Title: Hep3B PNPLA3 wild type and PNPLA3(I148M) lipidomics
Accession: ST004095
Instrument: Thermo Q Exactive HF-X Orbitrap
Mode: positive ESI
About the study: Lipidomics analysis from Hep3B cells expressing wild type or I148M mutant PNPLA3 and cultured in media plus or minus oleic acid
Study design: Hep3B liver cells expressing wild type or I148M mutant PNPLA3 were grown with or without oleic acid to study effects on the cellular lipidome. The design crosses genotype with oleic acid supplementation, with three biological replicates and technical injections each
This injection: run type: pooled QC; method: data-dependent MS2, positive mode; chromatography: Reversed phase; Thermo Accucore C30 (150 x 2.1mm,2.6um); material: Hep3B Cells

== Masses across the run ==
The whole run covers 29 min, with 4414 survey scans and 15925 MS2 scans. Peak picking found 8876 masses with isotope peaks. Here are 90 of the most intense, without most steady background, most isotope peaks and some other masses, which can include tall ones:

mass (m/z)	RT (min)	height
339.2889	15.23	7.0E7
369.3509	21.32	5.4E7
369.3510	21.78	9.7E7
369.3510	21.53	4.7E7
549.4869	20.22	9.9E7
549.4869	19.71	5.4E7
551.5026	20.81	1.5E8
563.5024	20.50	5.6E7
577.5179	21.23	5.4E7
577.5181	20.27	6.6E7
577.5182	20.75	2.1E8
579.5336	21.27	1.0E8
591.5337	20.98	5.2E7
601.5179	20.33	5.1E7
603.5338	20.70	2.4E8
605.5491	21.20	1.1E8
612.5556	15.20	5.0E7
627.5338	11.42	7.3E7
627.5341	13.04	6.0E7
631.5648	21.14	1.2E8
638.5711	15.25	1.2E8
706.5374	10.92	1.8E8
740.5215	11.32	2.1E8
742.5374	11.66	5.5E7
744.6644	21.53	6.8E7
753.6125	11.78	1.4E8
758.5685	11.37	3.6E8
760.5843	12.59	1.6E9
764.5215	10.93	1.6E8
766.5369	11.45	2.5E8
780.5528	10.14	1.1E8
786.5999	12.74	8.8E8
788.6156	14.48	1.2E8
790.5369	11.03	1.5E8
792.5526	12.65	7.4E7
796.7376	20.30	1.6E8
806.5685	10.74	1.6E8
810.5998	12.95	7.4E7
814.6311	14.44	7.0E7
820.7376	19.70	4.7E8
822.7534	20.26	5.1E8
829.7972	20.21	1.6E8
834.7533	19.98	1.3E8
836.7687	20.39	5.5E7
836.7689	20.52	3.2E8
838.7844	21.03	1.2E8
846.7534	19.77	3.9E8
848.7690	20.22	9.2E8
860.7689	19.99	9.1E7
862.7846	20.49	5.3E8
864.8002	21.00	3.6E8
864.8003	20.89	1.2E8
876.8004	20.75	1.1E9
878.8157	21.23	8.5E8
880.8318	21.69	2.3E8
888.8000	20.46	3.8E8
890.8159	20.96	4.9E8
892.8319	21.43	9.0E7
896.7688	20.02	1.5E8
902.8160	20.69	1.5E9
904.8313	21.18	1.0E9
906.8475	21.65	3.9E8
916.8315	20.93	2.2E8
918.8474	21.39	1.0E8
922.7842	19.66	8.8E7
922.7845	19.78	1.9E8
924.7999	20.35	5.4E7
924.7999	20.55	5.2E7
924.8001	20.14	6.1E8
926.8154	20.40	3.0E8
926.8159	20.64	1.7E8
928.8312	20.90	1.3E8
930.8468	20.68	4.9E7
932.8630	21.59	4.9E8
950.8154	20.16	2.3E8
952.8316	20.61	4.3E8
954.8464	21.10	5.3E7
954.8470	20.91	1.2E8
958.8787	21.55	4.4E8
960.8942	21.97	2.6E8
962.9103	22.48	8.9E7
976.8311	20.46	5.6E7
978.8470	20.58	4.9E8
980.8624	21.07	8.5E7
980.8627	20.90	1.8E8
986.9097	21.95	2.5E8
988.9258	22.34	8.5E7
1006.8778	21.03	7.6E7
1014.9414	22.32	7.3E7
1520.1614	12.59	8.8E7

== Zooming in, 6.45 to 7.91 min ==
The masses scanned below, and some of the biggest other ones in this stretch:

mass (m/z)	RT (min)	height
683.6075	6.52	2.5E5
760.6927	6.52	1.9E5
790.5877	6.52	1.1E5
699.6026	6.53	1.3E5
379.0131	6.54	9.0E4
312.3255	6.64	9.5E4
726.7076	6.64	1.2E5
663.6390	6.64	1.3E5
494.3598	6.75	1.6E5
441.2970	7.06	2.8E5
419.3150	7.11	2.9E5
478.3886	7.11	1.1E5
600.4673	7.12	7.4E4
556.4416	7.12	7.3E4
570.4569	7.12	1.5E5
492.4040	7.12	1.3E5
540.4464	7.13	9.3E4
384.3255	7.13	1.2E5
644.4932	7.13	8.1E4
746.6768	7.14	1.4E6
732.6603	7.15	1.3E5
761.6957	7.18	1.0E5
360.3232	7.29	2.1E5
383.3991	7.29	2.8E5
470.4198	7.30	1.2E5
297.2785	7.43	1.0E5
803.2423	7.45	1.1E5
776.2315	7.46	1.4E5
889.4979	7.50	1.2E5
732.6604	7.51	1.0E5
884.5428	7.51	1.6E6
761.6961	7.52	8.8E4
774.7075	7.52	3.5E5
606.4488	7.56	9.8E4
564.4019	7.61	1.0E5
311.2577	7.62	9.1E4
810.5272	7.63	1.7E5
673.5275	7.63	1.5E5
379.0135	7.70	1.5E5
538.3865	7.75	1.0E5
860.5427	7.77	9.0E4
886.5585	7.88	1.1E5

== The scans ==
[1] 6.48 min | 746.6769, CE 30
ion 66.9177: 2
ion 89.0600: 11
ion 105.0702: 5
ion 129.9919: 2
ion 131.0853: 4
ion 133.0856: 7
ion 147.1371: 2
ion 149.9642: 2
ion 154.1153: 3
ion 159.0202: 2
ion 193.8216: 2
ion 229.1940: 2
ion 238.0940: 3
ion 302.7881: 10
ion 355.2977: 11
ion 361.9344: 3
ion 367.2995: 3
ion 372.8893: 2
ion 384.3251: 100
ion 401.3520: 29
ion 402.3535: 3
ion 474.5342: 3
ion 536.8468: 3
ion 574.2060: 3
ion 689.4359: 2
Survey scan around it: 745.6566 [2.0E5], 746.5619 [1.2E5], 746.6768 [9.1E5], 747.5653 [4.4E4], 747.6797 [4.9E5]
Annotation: Tentative formulas, best first: C44H93NO5P+, score 0.28.

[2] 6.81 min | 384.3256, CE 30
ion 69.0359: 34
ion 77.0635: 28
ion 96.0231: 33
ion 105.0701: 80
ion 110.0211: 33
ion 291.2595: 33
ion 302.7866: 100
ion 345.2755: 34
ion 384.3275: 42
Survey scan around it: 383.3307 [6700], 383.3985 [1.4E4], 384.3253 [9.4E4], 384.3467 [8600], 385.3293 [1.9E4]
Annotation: Ion formula probably C26H42NO+. Much of the strong signal is not assigned to this ion.

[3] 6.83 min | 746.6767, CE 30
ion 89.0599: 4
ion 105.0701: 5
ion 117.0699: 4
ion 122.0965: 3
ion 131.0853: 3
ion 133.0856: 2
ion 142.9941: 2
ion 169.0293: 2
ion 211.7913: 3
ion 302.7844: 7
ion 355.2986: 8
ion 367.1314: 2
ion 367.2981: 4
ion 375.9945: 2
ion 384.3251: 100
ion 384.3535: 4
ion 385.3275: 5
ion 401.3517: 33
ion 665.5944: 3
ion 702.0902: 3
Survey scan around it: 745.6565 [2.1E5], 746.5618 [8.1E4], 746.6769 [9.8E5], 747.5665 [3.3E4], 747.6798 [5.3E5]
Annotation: Tentative formulas, best first: C44H93NO5P+, score 0.13.

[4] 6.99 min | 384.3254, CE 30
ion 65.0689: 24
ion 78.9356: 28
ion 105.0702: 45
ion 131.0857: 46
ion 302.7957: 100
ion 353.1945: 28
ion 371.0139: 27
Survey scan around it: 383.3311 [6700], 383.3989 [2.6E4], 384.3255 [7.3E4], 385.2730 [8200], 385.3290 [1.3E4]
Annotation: No annotation.

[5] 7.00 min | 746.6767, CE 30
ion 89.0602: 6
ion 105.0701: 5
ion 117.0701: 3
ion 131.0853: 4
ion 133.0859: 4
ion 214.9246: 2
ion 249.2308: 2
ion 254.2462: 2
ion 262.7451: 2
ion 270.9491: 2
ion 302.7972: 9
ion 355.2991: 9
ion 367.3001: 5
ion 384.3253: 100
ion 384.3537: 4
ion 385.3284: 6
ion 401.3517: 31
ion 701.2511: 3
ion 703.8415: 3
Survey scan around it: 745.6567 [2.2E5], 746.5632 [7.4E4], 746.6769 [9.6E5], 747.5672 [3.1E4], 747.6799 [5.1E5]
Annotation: Tentative formulas, best first: C44H93NO5P+, score 0.22; C46H88N3O4+, score 0.09.

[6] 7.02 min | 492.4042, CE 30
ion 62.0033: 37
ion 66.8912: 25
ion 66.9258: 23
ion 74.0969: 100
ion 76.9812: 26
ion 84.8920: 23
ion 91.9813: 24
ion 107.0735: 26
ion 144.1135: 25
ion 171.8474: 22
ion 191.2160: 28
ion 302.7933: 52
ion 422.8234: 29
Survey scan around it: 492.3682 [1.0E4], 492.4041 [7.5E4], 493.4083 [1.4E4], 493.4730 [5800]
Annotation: Unassigned.

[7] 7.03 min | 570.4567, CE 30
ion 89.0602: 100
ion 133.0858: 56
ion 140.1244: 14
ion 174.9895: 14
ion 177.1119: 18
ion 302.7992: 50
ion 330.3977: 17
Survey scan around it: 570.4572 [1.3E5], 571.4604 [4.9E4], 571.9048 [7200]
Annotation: Likely formula C29H60O9 ([M+NH4]+, ion C29H64NO9+). Confidence 0.88. Likely class: Organooxygen compounds.
Assigned peaks: m/z 89.0602 C4H9O2+; m/z 133.0858 C6H13O3+; m/z 177.1119 C8H17O4+

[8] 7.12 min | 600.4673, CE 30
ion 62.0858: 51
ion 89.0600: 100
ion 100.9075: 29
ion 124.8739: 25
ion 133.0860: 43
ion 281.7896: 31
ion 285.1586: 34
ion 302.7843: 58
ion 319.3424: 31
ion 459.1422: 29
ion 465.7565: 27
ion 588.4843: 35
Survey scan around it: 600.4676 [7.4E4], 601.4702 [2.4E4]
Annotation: Ion formula C30H66NO10+; adduct and structure open. Much of the strong signal is not assigned to this ion.

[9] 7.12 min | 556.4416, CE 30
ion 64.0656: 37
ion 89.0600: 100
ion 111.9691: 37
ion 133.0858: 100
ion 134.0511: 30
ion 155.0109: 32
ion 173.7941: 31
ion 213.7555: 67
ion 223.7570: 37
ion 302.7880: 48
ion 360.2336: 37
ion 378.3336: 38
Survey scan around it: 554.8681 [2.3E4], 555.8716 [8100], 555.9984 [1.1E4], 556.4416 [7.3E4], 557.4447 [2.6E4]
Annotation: Ion formula probably C28H62NO9+. Much of the strong signal is not assigned to this ion.

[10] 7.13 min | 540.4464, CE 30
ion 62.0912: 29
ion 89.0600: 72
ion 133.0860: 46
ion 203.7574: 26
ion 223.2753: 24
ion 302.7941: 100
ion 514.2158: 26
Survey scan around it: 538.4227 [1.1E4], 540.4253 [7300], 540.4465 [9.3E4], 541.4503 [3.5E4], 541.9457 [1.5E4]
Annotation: Unassigned.

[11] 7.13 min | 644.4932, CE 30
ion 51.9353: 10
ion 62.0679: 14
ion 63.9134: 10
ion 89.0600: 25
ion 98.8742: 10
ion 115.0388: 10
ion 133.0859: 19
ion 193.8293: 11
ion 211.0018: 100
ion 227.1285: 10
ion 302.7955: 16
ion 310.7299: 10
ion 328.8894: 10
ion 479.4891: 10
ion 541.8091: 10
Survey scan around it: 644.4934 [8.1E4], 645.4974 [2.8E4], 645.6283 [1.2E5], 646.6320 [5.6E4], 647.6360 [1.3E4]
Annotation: Not annotated.

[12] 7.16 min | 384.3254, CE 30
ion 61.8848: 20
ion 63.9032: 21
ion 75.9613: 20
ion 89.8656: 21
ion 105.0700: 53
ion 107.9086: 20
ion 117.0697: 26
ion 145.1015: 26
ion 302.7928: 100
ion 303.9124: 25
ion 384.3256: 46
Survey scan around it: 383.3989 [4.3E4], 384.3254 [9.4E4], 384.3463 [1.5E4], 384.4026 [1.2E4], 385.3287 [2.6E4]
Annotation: Unassigned.

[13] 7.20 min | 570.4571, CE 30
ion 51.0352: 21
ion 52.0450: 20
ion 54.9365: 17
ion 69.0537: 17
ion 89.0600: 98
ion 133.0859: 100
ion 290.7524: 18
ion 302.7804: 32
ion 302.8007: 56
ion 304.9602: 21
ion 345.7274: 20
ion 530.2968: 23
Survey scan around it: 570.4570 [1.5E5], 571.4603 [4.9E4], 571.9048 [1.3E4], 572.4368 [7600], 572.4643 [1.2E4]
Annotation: Ion formula C29H64NO9+; adduct and structure open. A better scan would help confirm this. Much of the strong signal is not assigned to this ion.

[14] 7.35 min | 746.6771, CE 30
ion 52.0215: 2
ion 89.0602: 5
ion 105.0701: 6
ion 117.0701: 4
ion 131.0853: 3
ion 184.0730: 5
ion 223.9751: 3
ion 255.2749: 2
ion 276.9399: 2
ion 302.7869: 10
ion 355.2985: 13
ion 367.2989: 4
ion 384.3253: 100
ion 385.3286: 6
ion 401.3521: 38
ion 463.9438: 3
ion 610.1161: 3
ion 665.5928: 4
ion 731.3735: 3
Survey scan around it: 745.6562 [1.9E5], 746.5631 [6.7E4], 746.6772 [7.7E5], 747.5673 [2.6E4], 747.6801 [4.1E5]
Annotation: No annotation.

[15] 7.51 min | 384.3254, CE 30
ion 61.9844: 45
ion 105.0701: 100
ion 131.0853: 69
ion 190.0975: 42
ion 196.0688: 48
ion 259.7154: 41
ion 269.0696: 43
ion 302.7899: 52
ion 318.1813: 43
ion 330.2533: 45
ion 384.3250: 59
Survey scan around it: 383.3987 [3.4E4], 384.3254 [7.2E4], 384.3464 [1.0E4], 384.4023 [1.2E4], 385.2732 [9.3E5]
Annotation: Ion formula probably C26H42NO+. Much of the strong signal is not assigned to this ion.

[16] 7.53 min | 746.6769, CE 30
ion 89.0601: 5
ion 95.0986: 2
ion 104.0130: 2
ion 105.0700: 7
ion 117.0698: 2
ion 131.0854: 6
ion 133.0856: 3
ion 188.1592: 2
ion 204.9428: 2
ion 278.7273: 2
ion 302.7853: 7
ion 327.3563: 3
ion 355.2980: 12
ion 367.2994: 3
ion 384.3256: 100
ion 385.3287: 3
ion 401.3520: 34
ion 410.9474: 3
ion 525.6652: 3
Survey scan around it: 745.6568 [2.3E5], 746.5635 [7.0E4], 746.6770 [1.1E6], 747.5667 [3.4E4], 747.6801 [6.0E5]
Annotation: Unknown.

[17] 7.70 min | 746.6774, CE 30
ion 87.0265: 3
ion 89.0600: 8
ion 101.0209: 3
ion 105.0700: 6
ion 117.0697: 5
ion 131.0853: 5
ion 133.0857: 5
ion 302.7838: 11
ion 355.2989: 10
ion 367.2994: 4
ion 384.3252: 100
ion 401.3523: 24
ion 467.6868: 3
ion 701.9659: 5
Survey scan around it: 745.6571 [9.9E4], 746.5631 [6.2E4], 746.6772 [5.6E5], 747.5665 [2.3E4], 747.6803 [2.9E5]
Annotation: Unassigned.

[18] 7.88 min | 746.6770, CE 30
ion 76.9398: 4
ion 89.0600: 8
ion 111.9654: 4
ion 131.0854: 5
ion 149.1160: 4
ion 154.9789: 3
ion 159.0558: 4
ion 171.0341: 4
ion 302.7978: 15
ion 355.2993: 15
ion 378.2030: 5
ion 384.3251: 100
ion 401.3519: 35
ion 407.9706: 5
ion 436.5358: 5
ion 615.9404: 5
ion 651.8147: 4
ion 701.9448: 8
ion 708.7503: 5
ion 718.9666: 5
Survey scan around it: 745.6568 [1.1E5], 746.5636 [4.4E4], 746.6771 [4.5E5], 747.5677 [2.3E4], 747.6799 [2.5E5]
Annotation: Tentative formulas, best first: C44H93NO5P+, score 0.29.

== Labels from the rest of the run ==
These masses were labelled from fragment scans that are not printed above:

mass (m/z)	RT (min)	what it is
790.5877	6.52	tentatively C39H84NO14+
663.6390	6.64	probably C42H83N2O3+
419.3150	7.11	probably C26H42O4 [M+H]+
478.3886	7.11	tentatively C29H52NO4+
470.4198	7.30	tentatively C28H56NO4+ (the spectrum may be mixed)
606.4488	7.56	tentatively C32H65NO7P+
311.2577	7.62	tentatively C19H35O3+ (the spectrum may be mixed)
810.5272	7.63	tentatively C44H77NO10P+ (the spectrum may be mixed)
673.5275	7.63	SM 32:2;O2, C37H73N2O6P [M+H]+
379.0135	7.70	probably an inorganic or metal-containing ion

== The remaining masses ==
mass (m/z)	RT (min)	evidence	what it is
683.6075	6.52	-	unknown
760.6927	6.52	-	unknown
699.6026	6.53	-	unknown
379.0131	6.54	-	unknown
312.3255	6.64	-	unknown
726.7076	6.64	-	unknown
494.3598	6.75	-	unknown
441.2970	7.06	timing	probably [M+Na]+ of the molecule that gives 419.3150 (C26H42O4)
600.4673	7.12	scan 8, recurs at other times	probably C30H66NO10+ (the spectrum may be mixed) (perhaps background, or a peak's tail)
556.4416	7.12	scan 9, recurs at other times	tentatively C28H62NO9+ (the spectrum may be mixed) (perhaps background, or a peak's tail)
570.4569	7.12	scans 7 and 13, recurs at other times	probably C29H60O9 [M+NH4]+ (perhaps background, or a peak's tail)
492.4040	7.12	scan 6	unknown
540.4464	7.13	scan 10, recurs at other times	unknown (perhaps background, or a peak's tail)
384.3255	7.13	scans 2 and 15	tentatively C26H42NO+ (the spectrum may be mixed)
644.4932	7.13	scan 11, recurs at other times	unknown (perhaps background, or a peak's tail)
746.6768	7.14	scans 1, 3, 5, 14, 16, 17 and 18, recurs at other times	unknown (perhaps background, or a peak's tail)
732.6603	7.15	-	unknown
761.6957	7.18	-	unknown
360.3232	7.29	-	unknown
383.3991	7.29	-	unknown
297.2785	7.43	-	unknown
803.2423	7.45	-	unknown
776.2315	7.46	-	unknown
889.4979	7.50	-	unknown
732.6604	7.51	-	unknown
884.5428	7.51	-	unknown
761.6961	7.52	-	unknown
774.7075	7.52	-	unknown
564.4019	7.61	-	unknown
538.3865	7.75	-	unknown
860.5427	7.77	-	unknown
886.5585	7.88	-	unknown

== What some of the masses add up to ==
- At 7.11 min, 2 masses probably come from one molecule, C26H42O4: 419.3150 [M+H]+ and 441.2970 [M+Na]+.